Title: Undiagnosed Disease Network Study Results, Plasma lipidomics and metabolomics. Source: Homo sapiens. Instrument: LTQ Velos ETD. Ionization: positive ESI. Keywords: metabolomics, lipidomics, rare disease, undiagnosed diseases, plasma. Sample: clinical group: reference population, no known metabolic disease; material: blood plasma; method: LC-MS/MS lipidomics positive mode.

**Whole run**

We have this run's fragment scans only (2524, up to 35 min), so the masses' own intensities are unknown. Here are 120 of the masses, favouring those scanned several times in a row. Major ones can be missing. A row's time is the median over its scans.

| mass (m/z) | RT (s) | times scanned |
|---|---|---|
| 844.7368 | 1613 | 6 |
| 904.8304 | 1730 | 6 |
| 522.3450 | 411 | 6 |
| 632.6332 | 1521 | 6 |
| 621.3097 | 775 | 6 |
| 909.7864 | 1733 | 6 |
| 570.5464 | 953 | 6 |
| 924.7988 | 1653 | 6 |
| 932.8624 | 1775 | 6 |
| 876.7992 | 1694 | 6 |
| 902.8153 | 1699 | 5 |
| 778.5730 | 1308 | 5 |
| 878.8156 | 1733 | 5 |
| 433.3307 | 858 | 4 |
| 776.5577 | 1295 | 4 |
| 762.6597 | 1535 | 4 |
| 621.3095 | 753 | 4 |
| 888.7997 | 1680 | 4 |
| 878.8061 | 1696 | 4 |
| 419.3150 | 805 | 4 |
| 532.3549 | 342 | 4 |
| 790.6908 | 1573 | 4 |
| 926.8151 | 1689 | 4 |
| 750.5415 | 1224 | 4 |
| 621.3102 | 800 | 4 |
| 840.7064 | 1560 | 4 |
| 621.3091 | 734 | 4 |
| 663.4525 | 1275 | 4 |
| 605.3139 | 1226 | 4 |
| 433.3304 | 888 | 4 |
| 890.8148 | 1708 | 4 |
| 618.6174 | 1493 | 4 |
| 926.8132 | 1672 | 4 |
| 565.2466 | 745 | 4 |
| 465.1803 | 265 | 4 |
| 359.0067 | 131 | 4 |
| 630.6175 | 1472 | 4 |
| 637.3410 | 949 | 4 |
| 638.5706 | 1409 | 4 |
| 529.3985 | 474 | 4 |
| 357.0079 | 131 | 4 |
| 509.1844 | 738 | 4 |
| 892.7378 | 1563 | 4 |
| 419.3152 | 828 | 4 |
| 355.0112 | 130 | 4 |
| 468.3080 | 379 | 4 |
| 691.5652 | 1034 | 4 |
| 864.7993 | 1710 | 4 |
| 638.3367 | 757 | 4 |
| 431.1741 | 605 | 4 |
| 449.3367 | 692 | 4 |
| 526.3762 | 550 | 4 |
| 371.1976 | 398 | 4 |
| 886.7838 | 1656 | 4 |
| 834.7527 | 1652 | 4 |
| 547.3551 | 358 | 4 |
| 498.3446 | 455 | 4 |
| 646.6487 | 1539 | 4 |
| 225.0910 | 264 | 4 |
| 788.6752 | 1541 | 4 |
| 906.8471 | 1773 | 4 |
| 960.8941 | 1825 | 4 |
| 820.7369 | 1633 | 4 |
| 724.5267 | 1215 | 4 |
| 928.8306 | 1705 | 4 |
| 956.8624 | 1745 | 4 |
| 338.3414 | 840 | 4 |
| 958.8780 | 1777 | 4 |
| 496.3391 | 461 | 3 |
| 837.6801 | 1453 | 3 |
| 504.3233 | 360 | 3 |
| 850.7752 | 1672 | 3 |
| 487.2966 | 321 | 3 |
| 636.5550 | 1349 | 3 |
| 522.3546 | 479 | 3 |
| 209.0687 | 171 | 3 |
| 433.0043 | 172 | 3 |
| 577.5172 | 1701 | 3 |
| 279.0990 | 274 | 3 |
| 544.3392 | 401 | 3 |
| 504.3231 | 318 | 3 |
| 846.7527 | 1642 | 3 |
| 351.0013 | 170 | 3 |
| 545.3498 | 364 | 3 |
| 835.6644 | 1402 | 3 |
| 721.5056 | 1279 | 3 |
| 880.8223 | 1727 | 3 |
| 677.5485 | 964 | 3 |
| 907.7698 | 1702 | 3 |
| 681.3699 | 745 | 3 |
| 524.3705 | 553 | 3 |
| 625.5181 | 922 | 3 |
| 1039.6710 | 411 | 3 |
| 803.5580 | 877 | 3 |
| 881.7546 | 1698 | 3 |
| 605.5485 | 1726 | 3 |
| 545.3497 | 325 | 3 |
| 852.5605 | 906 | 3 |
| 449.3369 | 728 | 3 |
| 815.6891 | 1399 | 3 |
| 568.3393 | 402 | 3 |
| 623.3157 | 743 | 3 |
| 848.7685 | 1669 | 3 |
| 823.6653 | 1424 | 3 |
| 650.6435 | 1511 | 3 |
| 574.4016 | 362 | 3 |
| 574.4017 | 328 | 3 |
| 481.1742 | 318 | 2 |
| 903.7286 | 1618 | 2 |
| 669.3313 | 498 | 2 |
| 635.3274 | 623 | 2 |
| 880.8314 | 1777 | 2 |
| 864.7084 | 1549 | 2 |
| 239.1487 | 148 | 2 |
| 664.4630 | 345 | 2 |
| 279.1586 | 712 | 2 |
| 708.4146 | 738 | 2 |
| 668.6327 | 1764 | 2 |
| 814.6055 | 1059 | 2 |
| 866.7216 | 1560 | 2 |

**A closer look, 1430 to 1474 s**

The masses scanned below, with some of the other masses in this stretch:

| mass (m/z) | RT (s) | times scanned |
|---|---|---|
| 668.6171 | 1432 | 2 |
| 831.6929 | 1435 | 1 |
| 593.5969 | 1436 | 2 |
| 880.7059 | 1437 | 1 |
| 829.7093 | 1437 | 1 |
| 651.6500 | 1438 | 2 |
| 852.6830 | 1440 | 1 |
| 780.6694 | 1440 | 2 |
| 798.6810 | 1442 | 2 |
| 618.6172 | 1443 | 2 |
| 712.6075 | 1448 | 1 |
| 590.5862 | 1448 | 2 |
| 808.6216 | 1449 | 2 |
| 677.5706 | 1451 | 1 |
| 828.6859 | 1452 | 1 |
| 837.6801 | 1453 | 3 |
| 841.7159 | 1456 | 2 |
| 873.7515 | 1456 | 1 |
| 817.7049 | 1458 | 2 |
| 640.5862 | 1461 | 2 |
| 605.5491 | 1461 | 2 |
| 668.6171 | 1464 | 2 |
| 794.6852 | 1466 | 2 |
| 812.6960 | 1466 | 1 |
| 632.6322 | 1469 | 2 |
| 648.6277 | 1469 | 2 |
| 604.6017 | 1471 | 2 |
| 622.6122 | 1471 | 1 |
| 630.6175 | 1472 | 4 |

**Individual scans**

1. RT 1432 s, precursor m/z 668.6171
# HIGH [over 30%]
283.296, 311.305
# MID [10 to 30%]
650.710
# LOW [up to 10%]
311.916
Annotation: Ion formula probably C41H82NO5+. A better scan would help confirm this. Some main peaks are unassigned, so the spectrum may be mixed.

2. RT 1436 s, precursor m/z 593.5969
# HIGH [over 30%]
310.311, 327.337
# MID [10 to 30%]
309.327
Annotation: Likely CCCCCCCCCCCCCCCCCC(=O)NCCNC(=O)CCCCCCCCCCCCCCCCC or a close isomer (C38H76N2O2, [M+H]+). Likely class: Fatty Acyls.
Peak assignments:
- 309.327 = C20H41N2+
- 310.311 = C20H40NO+
- 327.337 = C20H43N2O+

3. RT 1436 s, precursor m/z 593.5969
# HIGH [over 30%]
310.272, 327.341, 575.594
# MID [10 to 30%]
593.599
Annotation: Ion formula probably C38H77N2O2+.

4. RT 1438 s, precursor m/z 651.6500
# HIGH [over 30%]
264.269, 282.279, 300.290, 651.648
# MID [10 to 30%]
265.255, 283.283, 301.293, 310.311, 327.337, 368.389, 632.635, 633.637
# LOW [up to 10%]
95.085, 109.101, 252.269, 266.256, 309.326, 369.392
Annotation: Likely inorganic or metal-containing ion. A better scan would help confirm this.

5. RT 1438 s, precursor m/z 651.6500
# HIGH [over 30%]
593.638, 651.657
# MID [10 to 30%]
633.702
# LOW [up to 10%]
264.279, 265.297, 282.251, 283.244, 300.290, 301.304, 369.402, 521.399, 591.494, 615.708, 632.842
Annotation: Likely inorganic or metal-containing ion.

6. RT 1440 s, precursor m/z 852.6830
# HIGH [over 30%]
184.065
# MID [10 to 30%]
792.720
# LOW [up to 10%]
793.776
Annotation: Ion formula probably C50H95NO7P+. A better scan would help confirm this.

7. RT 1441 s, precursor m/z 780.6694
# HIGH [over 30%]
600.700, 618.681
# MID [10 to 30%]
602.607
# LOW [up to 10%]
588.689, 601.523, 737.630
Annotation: The ion is C47H90NO7+. A better scan would help confirm this. Some main peaks are unassigned, so the spectrum may be mixed.

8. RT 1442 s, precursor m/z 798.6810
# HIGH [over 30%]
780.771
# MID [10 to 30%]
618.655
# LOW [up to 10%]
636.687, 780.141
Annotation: The ion is C47H92NO8+. A better scan would help confirm this. Some main peaks are unassigned, so the spectrum may be mixed.

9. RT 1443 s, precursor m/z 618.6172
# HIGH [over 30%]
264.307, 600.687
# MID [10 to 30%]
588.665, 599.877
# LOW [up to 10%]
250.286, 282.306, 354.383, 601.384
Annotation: The ion is C41H80NO2+. A better scan would help confirm this. Some main peaks are unassigned, so the spectrum may be mixed.

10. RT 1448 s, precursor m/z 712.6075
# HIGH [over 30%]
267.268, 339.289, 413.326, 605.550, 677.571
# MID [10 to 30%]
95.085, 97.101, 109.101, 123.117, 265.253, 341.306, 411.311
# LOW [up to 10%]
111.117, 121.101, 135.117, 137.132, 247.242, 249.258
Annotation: Ion C42H82NO7+, likely [M+NH4]+ of C42H78O7; structure open. Likely class: Glycerolipids.
Possible structures for C42H78O7 [M+NH4]+ (probability):
- 0.08 CCCCCCCCC=CCCCCCCCC(=O)OCC(CO)OC(CO)COC(=O)CCCCCCCC=CCCCCCCCC
- 0.04 CCCCCCCCC=CCCCCCCCC(=O)OCC(O)COCC(O)COC(=O)CCCCCCCC=CCCCCCCCC
- 0.88 none of these
Peak assignments:
- 95.085 = C7H11+
- 97.101 = C7H13+
- 109.101 = C8H13+
- 111.117 = C8H15+
- 121.101 = C9H13+
- 123.117 = C9H15+
- 135.117 = C10H15+
- 137.132 = C10H17+
- 247.242 = C18H31+
- 249.258 = C18H33+
- 265.253 = C18H33O+
- 267.268 = C18H35O+
- 339.289 = C21H39O3+
- 341.306 = C21H41O3+
- 411.311 = C24H43O5+
- 413.326 = C24H45O5+
- 605.550 = C39H73O4+
- 677.571 = C42H77O6+ (loss of H2O + NH3)

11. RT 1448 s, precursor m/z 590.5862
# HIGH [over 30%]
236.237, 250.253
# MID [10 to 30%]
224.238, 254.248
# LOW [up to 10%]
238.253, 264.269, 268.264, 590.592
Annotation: The ion is C39H76NO2+. Likely class: Sphingolipids.
Peak assignments:
- 224.238 = C15H30N+
- 236.237 = C16H30N+
- 250.253 = C17H32N+
- 254.248 = C16H32NO+
- 264.269 = C18H34N+
- 268.264 = C17H34NO+
- 590.592 = C39H76NO2+ precursor

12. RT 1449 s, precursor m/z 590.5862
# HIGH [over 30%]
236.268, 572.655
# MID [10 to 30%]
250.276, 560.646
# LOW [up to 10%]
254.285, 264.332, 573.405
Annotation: The ion is C39H76NO2+. A better scan would help confirm this. Some main peaks are unassigned, so the spectrum may be mixed.

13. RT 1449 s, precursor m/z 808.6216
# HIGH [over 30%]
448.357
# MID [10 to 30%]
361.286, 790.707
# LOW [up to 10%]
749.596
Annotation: The ion is C47H87NO7P+. Likely class: Glycerophospholipids. A better scan would help confirm this.
Peak assignments:
- 361.286 = C20H42O3P+
- 448.357 = C24H51NO4P+

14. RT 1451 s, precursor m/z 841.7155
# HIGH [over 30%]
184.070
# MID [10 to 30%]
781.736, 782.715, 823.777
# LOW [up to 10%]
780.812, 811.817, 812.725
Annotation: Ion formula probably C49H98N2O6P+. A better scan would help confirm this.

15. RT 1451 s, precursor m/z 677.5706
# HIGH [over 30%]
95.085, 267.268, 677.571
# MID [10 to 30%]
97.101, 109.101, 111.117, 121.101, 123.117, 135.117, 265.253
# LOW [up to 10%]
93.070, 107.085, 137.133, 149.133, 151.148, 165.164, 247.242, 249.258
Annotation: Appears at about the same time as scan 10, and together they fit one molecule, C42H78O7, as [M+NH4]+ there and [M+H-H2O]+ here. The ion is then C42H77O6+.
Peak assignments:
- 93.070 = C7H9+
- 95.085 = C7H11+
- 97.101 = C7H13+
- 107.085 = C8H11+
- 109.101 = C8H13+
- 111.117 = C8H15+
- 121.101 = C9H13+
- 123.117 = C9H15+
- 135.117 = C10H15+
- 137.133 = C10H17+
- 149.133 = C11H17+
- 151.148 = C11H19+
- 165.164 = C12H21+
- 247.242 = C18H31+
- 249.258 = C18H33+
- 265.253 = C18H33O+
- 267.268 = C18H35O+
- 677.571 = C42H77O6+ precursor

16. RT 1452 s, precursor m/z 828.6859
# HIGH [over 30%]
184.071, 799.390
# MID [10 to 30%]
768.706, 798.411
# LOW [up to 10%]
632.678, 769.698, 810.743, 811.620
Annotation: The ion is C48H95NO7P+. A better scan would help confirm this.

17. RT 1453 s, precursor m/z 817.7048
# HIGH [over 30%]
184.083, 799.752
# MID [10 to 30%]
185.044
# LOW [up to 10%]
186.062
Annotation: Ion formula probably C47H96N2O6P+. What was isolated is the M+2 isotope of that ion.

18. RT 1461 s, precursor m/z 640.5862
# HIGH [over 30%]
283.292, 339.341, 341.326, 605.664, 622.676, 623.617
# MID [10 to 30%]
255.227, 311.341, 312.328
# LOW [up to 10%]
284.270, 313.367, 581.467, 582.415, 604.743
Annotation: Ion formula probably C39H78NO5+. Some main peaks are unassigned, so the spectrum may be mixed.

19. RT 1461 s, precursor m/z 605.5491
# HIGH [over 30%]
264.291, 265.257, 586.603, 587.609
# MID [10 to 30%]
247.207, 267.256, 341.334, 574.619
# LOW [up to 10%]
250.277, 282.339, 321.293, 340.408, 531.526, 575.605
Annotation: Ion formula probably C39H73O4+. A better scan would help confirm this.

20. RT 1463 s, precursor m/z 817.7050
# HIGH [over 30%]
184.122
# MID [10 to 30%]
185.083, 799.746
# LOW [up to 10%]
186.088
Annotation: Ion formula probably C47H96N2O6P+. What was isolated is the M+2 isotope of that ion.

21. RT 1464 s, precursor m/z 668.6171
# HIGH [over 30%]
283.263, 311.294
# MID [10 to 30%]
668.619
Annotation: Ion formula probably C41H82NO5+.
Peak assignments:
- 283.263 = C18H35O2+
- 311.294 = C20H39O2+
- 668.619 = C41H82NO5+ precursor

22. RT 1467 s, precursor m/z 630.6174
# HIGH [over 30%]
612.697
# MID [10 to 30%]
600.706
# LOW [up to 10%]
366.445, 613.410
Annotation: Ion formula probably C42H80NO2+. A better scan would help confirm this. Some main peaks are unassigned, so the spectrum may be mixed.

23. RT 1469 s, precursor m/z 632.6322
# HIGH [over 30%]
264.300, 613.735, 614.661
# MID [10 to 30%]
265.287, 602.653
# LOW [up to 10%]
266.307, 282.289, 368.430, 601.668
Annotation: Likely inorganic or metal-containing ion. A better scan would help confirm this.

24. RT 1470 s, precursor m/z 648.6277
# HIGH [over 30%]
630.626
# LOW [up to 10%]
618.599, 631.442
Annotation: Ion formula probably C42H82NO3+.

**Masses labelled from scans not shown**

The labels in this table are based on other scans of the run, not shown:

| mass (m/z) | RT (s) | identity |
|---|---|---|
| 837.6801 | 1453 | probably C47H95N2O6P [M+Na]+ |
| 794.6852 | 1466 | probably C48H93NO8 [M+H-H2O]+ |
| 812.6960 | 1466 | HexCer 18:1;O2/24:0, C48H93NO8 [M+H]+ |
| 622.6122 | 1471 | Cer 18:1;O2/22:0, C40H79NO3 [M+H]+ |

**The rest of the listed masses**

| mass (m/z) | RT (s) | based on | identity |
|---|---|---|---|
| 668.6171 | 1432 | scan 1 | tentatively C41H82NO5+ (the spectrum may be mixed) |
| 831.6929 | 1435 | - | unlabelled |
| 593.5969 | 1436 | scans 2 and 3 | likely CCCCCCCCCCCCCCCCCC(=O)NCCNC(=O)CCCCCCCCCCCCCCCCC or an isomer, C38H76N2O2 [M+H]+, usually a lab contaminant |
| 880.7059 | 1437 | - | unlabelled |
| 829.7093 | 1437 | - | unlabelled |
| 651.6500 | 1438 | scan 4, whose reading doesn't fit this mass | unlabelled |
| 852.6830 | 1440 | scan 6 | tentatively C50H95NO7P+ |
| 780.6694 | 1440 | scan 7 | probably C47H90NO7+ (the spectrum may be mixed) |
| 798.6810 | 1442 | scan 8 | probably C47H92NO8+ (the spectrum may be mixed) |
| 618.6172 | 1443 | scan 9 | probably C41H80NO2+ (the spectrum may be mixed) |
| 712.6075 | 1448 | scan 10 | probably C42H78O7 [M+NH4]+ |
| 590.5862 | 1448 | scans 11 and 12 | C39H76NO2+ |
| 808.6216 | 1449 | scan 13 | probably C47H87NO7P+ |
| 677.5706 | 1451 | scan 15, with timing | probably [M+H-H2O]+ of the molecule that gives 712.6075 (C42H78O7) |
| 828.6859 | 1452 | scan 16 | probably C48H95NO7P+ |
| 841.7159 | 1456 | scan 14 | tentatively C49H98N2O6P+ |
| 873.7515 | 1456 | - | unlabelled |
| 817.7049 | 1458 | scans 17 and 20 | perhaps an isotope peak of C47H96N2O6P+ |
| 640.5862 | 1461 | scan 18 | tentatively C39H78NO5+ (the spectrum may be mixed) |
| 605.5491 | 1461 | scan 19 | tentatively C39H73O4+ |
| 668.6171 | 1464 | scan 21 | tentatively C41H82NO5+ |
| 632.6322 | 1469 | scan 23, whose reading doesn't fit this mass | unlabelled |
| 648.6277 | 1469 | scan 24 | tentatively C42H82NO3+ |
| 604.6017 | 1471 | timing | probably [M+H-H2O]+ of the molecule that gives 622.6122 (Cer 18:1;O2/22:0) |
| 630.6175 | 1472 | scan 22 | tentatively C42H80NO2+ (the spectrum may be mixed) |

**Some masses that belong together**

- At 1448 s, 2 masses probably come from one molecule, C42H78O7: 712.6075 [M+NH4]+ and 677.5706 [M+H-H2O]+.
- At 1471 s, 2 masses probably come from one molecule, Cer 18:1;O2/22:0 (C40H79NO3): 622.6122 [M+H]+ and 604.6017 [M+H-H2O]+.